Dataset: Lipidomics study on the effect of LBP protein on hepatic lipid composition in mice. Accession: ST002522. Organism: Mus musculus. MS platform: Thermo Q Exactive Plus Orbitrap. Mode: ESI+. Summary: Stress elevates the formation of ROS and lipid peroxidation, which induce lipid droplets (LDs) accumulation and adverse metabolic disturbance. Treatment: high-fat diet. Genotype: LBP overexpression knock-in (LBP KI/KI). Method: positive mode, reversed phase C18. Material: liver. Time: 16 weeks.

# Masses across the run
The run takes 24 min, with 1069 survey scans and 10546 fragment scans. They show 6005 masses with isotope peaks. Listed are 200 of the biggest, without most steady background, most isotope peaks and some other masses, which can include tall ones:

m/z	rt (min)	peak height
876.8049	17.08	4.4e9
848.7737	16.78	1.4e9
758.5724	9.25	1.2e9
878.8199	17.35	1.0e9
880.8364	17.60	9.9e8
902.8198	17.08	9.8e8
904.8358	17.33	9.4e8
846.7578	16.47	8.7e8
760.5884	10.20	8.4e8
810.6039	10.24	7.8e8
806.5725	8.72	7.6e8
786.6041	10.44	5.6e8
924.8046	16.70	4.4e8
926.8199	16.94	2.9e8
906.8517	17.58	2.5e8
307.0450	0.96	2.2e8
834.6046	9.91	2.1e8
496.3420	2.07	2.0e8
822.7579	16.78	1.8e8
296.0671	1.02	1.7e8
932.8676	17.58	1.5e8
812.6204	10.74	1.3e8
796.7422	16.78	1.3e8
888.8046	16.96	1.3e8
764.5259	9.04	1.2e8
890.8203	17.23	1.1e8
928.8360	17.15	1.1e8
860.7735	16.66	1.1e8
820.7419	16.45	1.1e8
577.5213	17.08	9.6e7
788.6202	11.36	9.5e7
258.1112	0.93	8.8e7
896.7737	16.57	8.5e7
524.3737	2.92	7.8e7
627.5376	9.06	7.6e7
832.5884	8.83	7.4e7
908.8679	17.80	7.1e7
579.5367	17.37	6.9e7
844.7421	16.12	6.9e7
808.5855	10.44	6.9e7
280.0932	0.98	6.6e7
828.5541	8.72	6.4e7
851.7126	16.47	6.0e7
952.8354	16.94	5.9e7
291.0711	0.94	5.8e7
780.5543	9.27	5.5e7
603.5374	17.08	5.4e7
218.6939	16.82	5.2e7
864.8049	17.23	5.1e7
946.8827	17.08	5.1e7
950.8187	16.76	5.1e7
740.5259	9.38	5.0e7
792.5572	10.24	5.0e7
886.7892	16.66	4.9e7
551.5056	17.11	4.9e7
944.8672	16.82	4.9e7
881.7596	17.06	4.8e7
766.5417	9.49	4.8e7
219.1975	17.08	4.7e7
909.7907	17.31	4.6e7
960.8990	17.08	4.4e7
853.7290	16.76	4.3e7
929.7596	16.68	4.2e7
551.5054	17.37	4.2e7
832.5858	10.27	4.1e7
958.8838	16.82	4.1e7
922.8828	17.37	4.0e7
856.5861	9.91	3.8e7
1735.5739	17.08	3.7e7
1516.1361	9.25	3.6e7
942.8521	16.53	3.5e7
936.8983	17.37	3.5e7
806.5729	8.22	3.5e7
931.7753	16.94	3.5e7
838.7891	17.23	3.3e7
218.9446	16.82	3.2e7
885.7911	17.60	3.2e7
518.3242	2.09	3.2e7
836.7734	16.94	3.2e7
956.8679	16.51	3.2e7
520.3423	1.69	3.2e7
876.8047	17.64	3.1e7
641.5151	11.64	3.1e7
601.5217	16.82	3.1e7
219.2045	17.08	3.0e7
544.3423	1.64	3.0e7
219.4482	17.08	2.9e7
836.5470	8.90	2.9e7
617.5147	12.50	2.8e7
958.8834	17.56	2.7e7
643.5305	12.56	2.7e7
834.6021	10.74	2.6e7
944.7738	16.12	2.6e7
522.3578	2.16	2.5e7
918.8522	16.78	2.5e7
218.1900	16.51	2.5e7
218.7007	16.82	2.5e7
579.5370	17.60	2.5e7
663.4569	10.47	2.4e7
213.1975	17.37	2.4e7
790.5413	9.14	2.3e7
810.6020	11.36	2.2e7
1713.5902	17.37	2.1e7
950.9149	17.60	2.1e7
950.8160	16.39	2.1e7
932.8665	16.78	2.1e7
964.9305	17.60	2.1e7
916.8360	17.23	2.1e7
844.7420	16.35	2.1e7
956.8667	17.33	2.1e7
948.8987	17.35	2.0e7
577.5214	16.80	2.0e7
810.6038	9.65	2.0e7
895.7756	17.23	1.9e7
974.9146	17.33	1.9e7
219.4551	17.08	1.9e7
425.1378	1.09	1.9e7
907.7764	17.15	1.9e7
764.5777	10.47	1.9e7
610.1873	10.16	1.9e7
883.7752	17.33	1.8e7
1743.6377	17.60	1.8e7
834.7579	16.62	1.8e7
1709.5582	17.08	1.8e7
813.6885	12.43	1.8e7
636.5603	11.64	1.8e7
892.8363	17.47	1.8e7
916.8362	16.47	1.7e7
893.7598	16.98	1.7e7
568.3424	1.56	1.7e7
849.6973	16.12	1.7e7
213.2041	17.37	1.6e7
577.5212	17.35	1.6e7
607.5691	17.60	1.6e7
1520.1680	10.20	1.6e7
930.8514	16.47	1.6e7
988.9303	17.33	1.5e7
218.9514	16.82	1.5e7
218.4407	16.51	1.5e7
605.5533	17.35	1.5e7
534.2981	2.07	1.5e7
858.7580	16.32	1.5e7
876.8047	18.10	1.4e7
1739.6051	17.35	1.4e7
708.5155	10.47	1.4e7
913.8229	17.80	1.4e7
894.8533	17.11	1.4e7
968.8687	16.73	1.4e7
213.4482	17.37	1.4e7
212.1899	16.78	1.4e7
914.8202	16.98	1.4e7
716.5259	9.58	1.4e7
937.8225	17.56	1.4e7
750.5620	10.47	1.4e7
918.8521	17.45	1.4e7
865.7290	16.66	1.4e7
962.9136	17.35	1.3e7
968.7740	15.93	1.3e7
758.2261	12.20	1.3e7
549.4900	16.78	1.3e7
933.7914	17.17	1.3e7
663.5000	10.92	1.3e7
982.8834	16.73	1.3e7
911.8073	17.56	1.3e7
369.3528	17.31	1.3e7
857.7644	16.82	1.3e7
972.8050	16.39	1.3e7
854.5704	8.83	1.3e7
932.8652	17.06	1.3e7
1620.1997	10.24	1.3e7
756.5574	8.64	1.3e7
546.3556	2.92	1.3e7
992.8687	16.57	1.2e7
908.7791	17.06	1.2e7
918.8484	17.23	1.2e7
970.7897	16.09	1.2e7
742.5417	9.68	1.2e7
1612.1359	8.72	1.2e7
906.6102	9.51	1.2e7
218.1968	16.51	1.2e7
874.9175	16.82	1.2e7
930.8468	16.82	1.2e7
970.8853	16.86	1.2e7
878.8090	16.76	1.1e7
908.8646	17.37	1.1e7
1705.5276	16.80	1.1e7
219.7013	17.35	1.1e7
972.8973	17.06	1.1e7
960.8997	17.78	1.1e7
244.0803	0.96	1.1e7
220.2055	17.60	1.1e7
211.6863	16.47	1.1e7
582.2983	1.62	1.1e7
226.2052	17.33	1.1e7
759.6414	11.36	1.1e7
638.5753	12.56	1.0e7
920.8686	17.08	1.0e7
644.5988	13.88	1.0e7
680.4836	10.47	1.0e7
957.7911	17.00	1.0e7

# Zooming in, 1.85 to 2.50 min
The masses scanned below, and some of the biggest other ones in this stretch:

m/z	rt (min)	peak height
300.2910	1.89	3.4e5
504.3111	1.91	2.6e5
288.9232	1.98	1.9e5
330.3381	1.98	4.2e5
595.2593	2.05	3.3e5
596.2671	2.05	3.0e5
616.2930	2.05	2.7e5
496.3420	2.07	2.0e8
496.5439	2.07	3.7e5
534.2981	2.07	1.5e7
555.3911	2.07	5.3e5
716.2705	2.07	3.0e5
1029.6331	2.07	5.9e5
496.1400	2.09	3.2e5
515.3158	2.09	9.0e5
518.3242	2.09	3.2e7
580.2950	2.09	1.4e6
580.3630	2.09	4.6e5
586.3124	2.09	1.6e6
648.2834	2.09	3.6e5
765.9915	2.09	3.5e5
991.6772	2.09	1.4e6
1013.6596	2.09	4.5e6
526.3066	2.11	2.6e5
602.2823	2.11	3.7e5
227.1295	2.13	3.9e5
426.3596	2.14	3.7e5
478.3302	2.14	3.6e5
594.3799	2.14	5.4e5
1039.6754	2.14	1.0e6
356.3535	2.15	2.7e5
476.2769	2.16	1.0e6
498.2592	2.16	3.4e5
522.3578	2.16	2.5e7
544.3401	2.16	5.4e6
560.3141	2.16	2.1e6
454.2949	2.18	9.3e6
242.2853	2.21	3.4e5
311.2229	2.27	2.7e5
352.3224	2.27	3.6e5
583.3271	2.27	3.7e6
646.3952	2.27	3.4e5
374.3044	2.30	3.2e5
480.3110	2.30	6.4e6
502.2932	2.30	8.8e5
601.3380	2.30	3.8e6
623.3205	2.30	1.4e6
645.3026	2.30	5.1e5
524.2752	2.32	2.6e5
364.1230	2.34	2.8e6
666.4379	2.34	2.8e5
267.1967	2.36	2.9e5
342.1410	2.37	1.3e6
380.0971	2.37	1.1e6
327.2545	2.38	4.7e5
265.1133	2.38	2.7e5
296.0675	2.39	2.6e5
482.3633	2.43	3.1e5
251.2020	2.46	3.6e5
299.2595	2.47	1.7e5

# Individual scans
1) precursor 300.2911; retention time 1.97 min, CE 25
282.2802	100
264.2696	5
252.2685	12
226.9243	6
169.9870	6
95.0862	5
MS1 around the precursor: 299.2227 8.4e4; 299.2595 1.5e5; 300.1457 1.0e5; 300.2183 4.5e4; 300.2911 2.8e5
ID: The ion is C18H38NO2+. The spectrum may be mixed.

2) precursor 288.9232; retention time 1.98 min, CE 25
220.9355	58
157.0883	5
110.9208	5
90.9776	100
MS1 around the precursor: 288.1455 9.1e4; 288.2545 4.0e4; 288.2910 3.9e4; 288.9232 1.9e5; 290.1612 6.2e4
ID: Reads as inorganic or metal-containing ion. Estimated probability 0.65.

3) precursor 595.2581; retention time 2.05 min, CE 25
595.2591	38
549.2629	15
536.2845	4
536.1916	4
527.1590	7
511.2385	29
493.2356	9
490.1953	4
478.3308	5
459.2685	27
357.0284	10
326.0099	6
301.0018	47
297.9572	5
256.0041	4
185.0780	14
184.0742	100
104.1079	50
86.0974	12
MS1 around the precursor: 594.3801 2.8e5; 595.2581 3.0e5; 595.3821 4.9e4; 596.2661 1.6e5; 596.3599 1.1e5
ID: By mass alone: 104.1079 C5H14NO+, 86.0974 C5H12N+. Often a marker: 104.1079 (choline); isomers are possible.

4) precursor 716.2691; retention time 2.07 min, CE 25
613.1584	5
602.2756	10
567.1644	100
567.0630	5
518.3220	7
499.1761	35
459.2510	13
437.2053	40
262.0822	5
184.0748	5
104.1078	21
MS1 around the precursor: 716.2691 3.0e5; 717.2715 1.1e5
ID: By mass alone: 104.1078 C5H14NO+. Often a marker: 104.1078 (choline); isomers are possible. Candidate ion formulas, none certain: C34H42N3O14+ 0.23.

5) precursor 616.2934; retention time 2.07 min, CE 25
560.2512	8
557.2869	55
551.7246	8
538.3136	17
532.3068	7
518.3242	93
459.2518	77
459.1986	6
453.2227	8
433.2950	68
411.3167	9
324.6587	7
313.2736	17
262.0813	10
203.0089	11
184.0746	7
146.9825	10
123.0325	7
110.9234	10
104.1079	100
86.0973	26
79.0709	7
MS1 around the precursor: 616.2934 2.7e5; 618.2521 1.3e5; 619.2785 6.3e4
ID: By mass alone: 104.1079 C5H14NO+, 86.0973 C5H12N+. Often a marker: 104.1079 (choline); isomers are possible.

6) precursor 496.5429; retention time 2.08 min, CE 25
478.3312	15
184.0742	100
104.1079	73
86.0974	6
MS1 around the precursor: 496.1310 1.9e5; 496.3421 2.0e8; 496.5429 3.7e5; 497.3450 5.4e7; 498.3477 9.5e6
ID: By mass alone: 104.1079 C5H14NO+, 86.0974 C5H12N+. Often a marker: 104.1079 (choline); isomers are possible. The spectrum may be mixed.

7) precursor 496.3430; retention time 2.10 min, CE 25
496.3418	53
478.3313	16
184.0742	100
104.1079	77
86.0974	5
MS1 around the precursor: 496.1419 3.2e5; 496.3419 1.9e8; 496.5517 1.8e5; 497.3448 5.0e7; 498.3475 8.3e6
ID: Lipid: LPC 16:0 (C24H50NO7P, [M+H]+). Branching and the place of the chain on the backbone are not determined.
Peaks:
86.0974 C5H12N+
104.1079 C5H14NO+
184.0742 C5H15NO4P+
478.3313 C24H49NO6P+ (H2O lost)
496.3418 C24H51NO7P+ (precursor)

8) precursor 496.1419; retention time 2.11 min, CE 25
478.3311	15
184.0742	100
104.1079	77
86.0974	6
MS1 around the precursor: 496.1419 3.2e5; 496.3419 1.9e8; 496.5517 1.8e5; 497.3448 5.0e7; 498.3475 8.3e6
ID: By mass alone: 104.1079 C5H14NO+, 86.0974 C5H12N+. Often a marker: 104.1079 (choline); isomers are possible. Candidate ion formulas, none certain: C29H22NO7+ 0.51; C24H27NNaO7S+ 0.09. Top candidate: [M+H]+ of C29H21NO7. The spectrum may be mixed.

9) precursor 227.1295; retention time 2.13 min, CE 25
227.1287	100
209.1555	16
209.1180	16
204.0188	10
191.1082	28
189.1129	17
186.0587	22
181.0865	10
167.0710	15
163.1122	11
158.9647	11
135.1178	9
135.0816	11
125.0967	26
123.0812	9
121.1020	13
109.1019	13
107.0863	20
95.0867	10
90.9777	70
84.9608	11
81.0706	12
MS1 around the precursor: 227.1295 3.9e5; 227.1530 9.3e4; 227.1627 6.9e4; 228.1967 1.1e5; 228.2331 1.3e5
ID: Best ion formula, uncertain: C12H19O4+. Estimated probability 0.54.
Peaks:
81.0706 C6H9+ (C6H10O4 lost)
95.0867 C7H11+ (C5H8O4 lost)
107.0863 C8H11+ (C4H8O4 lost)
109.1019 C8H13+ (C4H6O4 lost)
121.1020 C9H13+ (C3H6O4 lost)
123.0812 C8H11O+ (C4H8O3 lost)
125.0967 C8H13O+ (C4H6O3 lost)
135.0816 C9H11O+ (C3H8O3 lost)
135.1178 C10H15+ (C2H4O4 lost)
163.1122 C11H15O+ (CH2O2 + H2O lost)
167.0710 C9H11O3+ (C3H8O lost)
181.0865 C10H13O3+ (C2H6O lost)
189.1129 C9H17O4+ (C3H2 lost)
191.1082 C12H15O2+ (2 H2O lost)
209.1180 C12H17O3+ (H2O lost)
227.1287 C12H19O4+ (precursor)

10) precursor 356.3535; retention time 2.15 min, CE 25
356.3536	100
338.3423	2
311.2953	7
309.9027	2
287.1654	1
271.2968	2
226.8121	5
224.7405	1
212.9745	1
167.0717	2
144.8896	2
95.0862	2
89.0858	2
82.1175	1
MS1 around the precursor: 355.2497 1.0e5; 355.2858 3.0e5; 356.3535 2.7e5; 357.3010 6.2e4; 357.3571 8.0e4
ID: The ion is C22H46NO2+. A better scan would help confirm this.

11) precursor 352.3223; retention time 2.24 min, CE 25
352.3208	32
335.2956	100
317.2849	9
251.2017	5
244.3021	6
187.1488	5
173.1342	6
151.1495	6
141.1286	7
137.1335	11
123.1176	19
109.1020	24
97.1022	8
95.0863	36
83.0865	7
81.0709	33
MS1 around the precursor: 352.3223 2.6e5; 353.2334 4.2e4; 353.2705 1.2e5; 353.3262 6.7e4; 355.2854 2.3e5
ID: The ion is C22H42NO2+. Estimated probability 1.00.
Peaks:
81.0709 C6H9+
83.0865 C6H11+
95.0863 C7H11+
97.1022 C7H13+
109.1020 C8H13+
123.1176 C9H15+
137.1335 C10H17+
141.1286 C9H17O+
151.1495 C11H19+
173.1342 C13H17+
187.1488 C14H19+
251.2017 C16H27O2+ (C6H15N lost)
352.3208 C22H42NO2+ (precursor)

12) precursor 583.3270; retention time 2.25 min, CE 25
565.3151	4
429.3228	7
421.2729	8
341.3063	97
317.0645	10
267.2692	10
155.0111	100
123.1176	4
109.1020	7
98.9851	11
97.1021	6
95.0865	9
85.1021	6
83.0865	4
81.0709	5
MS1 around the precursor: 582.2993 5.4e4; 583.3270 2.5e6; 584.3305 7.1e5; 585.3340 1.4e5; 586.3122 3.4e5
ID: Probably LPI 18:0, C27H53O12P, as [M+H-H2O]+. Estimated probability 0.80.
Peaks:
81.0709 C6H9+
83.0865 C6H11+
85.1021 C6H13+
95.0865 C7H11+
97.1021 C7H13+
98.9851 H4O4P+
109.1020 C8H13+
123.1176 C9H15+
155.0111 C3H8O5P+

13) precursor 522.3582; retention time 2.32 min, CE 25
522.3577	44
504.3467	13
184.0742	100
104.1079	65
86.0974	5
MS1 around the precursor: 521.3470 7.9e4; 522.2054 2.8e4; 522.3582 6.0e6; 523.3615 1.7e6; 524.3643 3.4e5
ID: lysophosphatidylcholine; LPC 18:1; C26H52NO7P; [M+H]+.
Peaks:
86.0974 C5H12N+
104.1079 C5H14NO+
184.0742 C5H15NO4P+
522.3577 C26H53NO7P+ (precursor)

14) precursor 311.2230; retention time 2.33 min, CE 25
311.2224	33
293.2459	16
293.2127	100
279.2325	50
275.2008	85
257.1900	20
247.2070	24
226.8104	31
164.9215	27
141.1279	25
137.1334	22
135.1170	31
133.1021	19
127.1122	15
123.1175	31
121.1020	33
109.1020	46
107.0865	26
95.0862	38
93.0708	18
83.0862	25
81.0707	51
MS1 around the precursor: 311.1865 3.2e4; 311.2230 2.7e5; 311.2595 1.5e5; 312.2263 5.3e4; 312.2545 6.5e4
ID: The ion is C18H31O4+. Estimated probability 1.00.
Peaks:
81.0707 C6H9+
83.0862 C6H11+
93.0708 C7H9+
95.0862 C7H11+
107.0865 C8H11+
109.1020 C8H13+
121.1020 C9H13+ (C9H18O4 lost)
123.1175 C9H15+ (C9H16O4 lost)
127.1122 C8H15O+ (C10H16O3 lost)
133.1021 C10H13+ (C8H18O4 lost)
135.1170 C10H15+ (C8H16O4 lost)
137.1334 C10H17+ (C8H14O4 lost)
141.1279 C9H17O+ (C9H14O3 lost)
247.2070 C17H27O+ (CH2O2 + H2O lost)
293.2127 C18H29O3+ (H2O lost)
311.2224 C18H31O4+ (precursor)

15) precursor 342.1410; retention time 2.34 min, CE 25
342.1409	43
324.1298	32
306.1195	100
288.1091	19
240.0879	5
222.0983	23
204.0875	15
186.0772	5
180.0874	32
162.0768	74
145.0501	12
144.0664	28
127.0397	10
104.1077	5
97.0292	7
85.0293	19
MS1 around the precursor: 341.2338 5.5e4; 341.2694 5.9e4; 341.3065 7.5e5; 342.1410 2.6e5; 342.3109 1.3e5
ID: C12H24NO10+; most likely C12H23NO10 as [M+H]+. No structure assigned. Estimated probability 0.91.
Peaks:
85.0293 C4H5O2+
97.0292 C5H5O2+
104.1077 C5H14NO+
127.0397 C6H7O3+
144.0664 C6H10NO3+ (C6H14O7 lost)
145.0501 C6H9O4+ (C6H15NO6 lost)
162.0768 C6H12NO4+ (C6H12O6 lost)
180.0874 C6H14NO5+ (C6H10O5 lost)
186.0772 C8H12NO4+
204.0875 C8H14NO5+ (C4H10O5 lost)
222.0983 C8H16NO6+ (C4H8O4 lost)
240.0879 C11H14NO5+
288.1091 C12H18NO7+ (3 H2O lost)
342.1409 C12H24NO10+ (precursor)
Chance of each structure for C12H23NO10 [M+H]+:
6-(alpha-glucosaminyl)-1D-myo-inositol, NC1C(OC2C(O)C(O)C(O)C(O)C2O)OC(CO)C(O)C1O (0.07)
O=CC(NCC(=O)C(O)C(O)C(O)CO)C(O)C(O)C(O)CO (in silico) (0.05)
NC1C(OC(C(O)C=O)C(O)C(O)CO)OC(CO)C(O)C1O (0.04)
O=C(CNC1C(O)OC(CO)C(O)C1O)C(O)C(O)C(O)CO (0.03)
NC(C=O)C(O)C(OC1OC(CO)C(O)C(O)C1O)C(O)CO (0.03)
not listed (0.78)

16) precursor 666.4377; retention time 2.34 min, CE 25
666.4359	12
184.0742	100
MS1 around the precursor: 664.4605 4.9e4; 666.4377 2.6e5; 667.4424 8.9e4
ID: A weak lead: PC 25:1;O2, C33H64NO10P, [M+H]+. Estimated probability 0.67.
Peaks:
184.0742 C5H15NO4P+
666.4359 C33H65NO10P+ (precursor)

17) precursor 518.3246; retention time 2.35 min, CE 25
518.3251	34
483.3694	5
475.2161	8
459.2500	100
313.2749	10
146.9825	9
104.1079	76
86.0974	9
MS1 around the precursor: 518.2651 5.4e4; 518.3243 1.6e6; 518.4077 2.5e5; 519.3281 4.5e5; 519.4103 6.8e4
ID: This mass peaks at the same time as that of scan 7, and together they fit one molecule, C24H50NO7P, as [M+H]+ there and [M+Na]+ here. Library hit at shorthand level: LPC 16:0 | C24H50NO7P | [M+Na]+.
Peaks:
86.0974 C5H12N+
104.1079 C5H14NO+
146.9825 C2H5NaO4P+
518.3251 C24H50NNaO7P+ (precursor)

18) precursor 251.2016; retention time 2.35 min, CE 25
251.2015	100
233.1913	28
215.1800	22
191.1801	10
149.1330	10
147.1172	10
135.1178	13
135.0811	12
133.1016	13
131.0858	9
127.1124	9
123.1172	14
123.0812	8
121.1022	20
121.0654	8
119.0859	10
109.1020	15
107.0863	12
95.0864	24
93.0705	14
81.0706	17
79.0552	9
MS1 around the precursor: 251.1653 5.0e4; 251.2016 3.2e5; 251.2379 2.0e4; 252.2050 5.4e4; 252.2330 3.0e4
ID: The ion is C16H27O2+. Estimated probability 1.00.
Peaks:
79.0552 C6H7+ (C10H20O2 lost)
81.0706 C6H9+ (C10H18O2 lost)
93.0705 C7H9+ (C9H18O2 lost)
95.0864 C7H11+ (C9H16O2 lost)
107.0863 C8H11+ (C8H16O2 lost)
109.1020 C8H13+ (C8H14O2 lost)
119.0859 C9H11+ (C7H16O2 lost)
121.0654 C8H9O+ (C8H18O lost)
121.1022 C9H13+ (C7H14O2 lost)
123.0812 C8H11O+ (C8H16O lost)
123.1172 C9H15+ (C7H12O2 lost)
127.1124 C8H15O+ (C8H12O lost)
131.0858 C10H11+
133.1016 C10H13+ (C6H14O2 lost)
135.0811 C9H11O+ (C7H16O lost)
135.1178 C10H15+ (C6H12O2 lost)
147.1172 C11H15+ (C5H12O2 lost)
149.1330 C11H17+ (C5H10O2 lost)
191.1801 C14H23+ (C2H4O2 lost)
233.1913 C16H25O+ (H2O lost)
251.2015 C16H27O2+ (precursor)

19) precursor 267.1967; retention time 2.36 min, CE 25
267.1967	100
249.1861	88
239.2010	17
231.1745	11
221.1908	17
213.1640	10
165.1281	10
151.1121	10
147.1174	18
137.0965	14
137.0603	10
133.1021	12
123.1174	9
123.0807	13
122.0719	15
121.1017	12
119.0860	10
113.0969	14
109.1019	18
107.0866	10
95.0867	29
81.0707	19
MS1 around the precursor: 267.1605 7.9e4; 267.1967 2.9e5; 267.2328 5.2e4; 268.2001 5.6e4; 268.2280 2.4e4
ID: The ion is C16H27O3+. Estimated probability 1.00.
Peaks:
81.0707 C6H9+ (C10H18O3 lost)
95.0867 C7H11+ (C9H16O3 lost)
107.0866 C8H11+ (C8H16O3 lost)
109.1019 C8H13+ (C8H14O3 lost)
113.0969 C7H13O+ (C9H14O2 lost)
119.0860 C9H11+ (C7H16O3 lost)
121.1017 C9H13+ (C7H14O3 lost)
123.0807 C8H11O+ (C8H16O2 lost)
123.1174 C9H15+ (C7H12O3 lost)
133.1021 C10H13+ (C6H14O3 lost)
137.0603 C8H9O2+ (C8H18O lost)
137.0965 C9H13O+ (C7H14O2 lost)
147.1174 C11H15+ (C5H12O3 lost)
151.1121 C10H15O+ (C6H12O2 lost)
165.1281 C11H17O+ (C5H10O2 lost)
249.1861 C16H25O2+ (H2O lost)
267.1967 C16H27O3+ (precursor)

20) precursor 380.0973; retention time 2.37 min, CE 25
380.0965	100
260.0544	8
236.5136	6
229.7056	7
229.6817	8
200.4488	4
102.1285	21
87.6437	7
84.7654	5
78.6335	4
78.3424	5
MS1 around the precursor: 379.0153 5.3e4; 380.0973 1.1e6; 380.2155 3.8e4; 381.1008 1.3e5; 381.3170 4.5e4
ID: Comes out with scan 15, and the two masses fit one molecule, C12H23NO10, as [M+H]+ there and [M+K]+ here. That would make the ion C12H23KNO10+.

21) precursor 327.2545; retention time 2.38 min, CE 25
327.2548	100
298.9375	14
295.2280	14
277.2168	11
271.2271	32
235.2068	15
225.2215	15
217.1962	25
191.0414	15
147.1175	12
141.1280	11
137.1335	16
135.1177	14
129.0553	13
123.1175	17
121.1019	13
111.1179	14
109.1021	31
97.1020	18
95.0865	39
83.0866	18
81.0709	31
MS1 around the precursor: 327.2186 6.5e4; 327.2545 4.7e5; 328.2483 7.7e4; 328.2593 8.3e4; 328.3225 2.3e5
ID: The ion is C19H35O4+. Estimated probability 0.97.
Peaks:
81.0709 C6H9+
83.0866 C6H11+
95.0865 C7H11+
97.1020 C7H13+
109.1021 C8H13+
111.1179 C8H15+
121.1019 C9H13+
123.1175 C9H15+
129.0553 C6H9O3+ (C13H26O lost)
135.1177 C10H15+ (C9H20O4 lost)
137.1335 C10H17+ (C9H18O4 lost)
141.1280 C9H17O+ (C10H18O3 lost)
147.1175 C11H15+
217.1962 C16H25+
235.2068 C16H27O+ (C3H8O3 lost)
295.2280 C18H31O3+ (CH4O lost)
327.2548 C19H35O4+ (precursor)

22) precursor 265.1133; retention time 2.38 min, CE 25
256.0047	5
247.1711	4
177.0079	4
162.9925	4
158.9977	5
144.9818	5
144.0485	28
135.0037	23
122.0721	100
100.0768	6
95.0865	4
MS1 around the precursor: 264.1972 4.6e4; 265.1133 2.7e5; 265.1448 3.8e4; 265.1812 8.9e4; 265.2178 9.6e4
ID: The ion is C12H17N4OS+. Estimated probability 1.00.
Peaks:
95.0865 C7H11+ (C5H6N4OS lost)
100.0768 C5H10NO+ (C7H7N3S lost)
122.0721 C6H8N3+ (C6H9NOS lost)
144.0485 C6H10NOS+ (C6H7N3 lost)

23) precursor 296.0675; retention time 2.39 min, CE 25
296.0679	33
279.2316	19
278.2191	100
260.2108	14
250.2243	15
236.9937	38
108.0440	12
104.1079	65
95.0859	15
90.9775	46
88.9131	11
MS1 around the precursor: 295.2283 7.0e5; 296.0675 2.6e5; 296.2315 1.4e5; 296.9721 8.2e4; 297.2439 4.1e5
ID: The ion is C8H20KNO6P+. A better scan would help confirm this.

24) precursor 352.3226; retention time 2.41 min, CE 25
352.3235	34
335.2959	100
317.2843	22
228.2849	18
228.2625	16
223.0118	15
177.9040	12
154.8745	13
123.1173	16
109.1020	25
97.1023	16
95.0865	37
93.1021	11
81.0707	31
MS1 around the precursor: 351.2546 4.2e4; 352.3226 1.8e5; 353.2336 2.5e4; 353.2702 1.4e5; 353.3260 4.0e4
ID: The ion is C22H42NO2+. Estimated probability 0.99.
Peaks:
81.0707 C6H9+
95.0865 C7H11+
97.1023 C7H13+
109.1020 C8H13+
123.1173 C9H15+
335.2959 C22H39O2+ (NH3 lost)
352.3235 C22H42NO2+ (precursor)

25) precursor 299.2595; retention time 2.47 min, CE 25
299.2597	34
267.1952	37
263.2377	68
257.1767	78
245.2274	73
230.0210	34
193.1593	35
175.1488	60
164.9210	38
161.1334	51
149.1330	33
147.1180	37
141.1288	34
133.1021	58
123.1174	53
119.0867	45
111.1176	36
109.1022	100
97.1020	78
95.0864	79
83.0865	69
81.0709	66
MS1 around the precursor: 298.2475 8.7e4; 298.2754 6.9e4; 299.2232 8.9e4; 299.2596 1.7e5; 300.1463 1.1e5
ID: C18H35O3+; most likely C18H34O3 as [M+H]+. No structure assigned. Estimated probability 0.84. Class: Fatty Acyls. The spectrum may be mixed.
Peaks:
81.0709 C6H9+
83.0865 C6H11+
95.0864 C7H11+
97.1020 C7H13+
109.1022 C8H13+ (C10H22O3 lost)
111.1176 C8H15+ (C10H20O3 lost)
119.0867 C9H11+
123.1174 C9H15+ (C9H20O3 lost)
133.1021 C10H13+
141.1288 C9H17O+ (C9H18O2 lost)
147.1180 C11H15+
149.1330 C11H17+
161.1334 C12H17+
245.2274 C18H29+ (3 H2O lost)
299.2597 C18H35O3+ (precursor)
Chance of each structure for C18H34O3 [M+H]+:
FA 18:1+1O, CCCCCCCCC1OC1CCCCCCCC(=O)O (0.30)
not listed (0.70)

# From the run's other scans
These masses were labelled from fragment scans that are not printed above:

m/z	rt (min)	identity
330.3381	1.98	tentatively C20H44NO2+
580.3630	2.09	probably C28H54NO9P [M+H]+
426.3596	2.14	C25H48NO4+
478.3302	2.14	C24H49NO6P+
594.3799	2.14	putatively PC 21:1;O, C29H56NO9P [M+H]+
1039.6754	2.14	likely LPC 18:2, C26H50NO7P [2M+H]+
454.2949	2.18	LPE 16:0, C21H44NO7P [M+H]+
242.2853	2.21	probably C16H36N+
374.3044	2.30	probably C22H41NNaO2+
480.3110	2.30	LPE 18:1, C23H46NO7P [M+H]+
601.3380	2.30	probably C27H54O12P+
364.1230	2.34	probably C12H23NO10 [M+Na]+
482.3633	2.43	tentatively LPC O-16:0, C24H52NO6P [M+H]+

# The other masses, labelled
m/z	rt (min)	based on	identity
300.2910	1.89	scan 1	probably C18H38NO2+ (the spectrum may be mixed)
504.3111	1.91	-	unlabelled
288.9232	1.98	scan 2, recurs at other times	probably an inorganic or metal-containing ion (perhaps background, or a peak's tail)
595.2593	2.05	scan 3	unlabelled
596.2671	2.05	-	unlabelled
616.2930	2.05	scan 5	unlabelled
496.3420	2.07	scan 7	LPC 16:0, C24H50NO7P [M+H]+
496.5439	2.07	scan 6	unlabelled
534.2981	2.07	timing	probably [M+K]+ of the molecule that gives 496.3420 (LPC 16:0)
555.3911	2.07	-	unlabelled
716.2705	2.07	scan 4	unlabelled
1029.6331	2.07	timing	probably [2M+K]+ of the molecule that gives 496.3420 (LPC 16:0)
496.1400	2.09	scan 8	unlabelled
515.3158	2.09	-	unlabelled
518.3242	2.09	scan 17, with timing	probably [M+Na]+ of the molecule that gives 496.3420 (LPC 16:0)
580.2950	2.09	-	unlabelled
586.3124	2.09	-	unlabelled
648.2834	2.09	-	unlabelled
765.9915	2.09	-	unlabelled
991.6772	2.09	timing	probably [2M+H]+ of the molecule that gives 496.3420 (LPC 16:0)
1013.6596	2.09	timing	probably [2M+Na]+ of the molecule that gives 496.3420 (LPC 16:0)
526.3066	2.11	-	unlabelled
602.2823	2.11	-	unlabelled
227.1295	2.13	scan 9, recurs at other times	tentatively C12H19O4+ (perhaps background, or a peak's tail)
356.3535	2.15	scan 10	probably C22H46NO2+
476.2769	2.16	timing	probably [M+Na]+ of the molecule that gives 454.2949 (LPE 16:0)
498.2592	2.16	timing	probably [M+2Na-H]+ of the molecule that gives 454.2949 (LPE 16:0)
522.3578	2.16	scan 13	LPC 18:1, C26H52NO7P [M+H]+
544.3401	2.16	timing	probably [M+Na]+ of the molecule that gives 522.3578 (LPC 18:1)
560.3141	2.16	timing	probably [M+K]+ of the molecule that gives 522.3578 (LPC 18:1)
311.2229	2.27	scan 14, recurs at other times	C18H31O4+ (perhaps background, or a peak's tail)
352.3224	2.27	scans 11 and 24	C22H42NO2+
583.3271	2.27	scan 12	likely LPI 18:0, C27H53O12P [M+H-H2O]+
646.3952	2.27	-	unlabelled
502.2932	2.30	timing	probably [M+Na]+ of the molecule that gives 480.3110 (LPE 18:1)
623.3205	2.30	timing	probably [M+Na]+ of the molecule that gives 601.3380 (C27H53O12P)
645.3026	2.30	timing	probably [M+2Na-H]+ of the molecule that gives 601.3380 (C27H53O12P)
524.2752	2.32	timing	probably [M+2Na-H]+ of the molecule that gives 480.3110 (LPE 18:1)
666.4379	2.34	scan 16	tentatively PC 25:1;O2, C33H64NO10P [M+H]+
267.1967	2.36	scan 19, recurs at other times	C16H27O3+ (perhaps background, or a peak's tail)
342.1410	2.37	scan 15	probably C12H23NO10 [M+H]+
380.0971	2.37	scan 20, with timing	probably [M+K]+ of the molecule that gives 342.1410 (C12H23NO10)
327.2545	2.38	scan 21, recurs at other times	C19H35O4+ (perhaps background, or a peak's tail)
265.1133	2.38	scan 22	C12H17N4OS+
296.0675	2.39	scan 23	probably C8H20KNO6P+
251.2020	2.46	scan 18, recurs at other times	C16H27O2+ (perhaps background, or a peak's tail)
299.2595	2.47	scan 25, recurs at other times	probably C18H34O3 [M+H]+ (the spectrum may be mixed) (perhaps background, or a peak's tail)

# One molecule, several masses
- At 2.07 min, 6 masses probably come from one molecule, LPC 16:0 (C24H50NO7P): 496.3420 [M+H]+, 518.3242 [M+Na]+, 534.2981 [M+K]+, 991.6772 [2M+H]+, 1013.6596 [2M+Na]+ and 1029.6331 [2M+K]+.
- At 2.16 min, 3 masses probably come from one molecule, LPC 18:1 (C26H52NO7P): 522.3578 [M+H]+, 544.3401 [M+Na]+ and 560.3141 [M+K]+.
- At 2.18 min, 3 masses probably come from one molecule, LPE 16:0 (C21H44NO7P): 454.2949 [M+H]+, 476.2769 [M+Na]+ and 498.2592 [M+2Na-H]+.
- At 2.30 min, 3 masses probably come from one molecule, LPE 18:1 (C23H46NO7P): 480.3110 [M+H]+, 502.2932 [M+Na]+ and 524.2752 [M+2Na-H]+.
- At 2.30 min, 3 masses probably come from one molecule, C27H53O12P: 601.3380 [M+H]+, 623.3205 [M+Na]+ and 645.3026 [M+2Na-H]+.
- At 2.37 min, 2 masses probably come from one molecule, C12H23NO10: 342.1410 [M+H]+ and 380.0971 [M+K]+.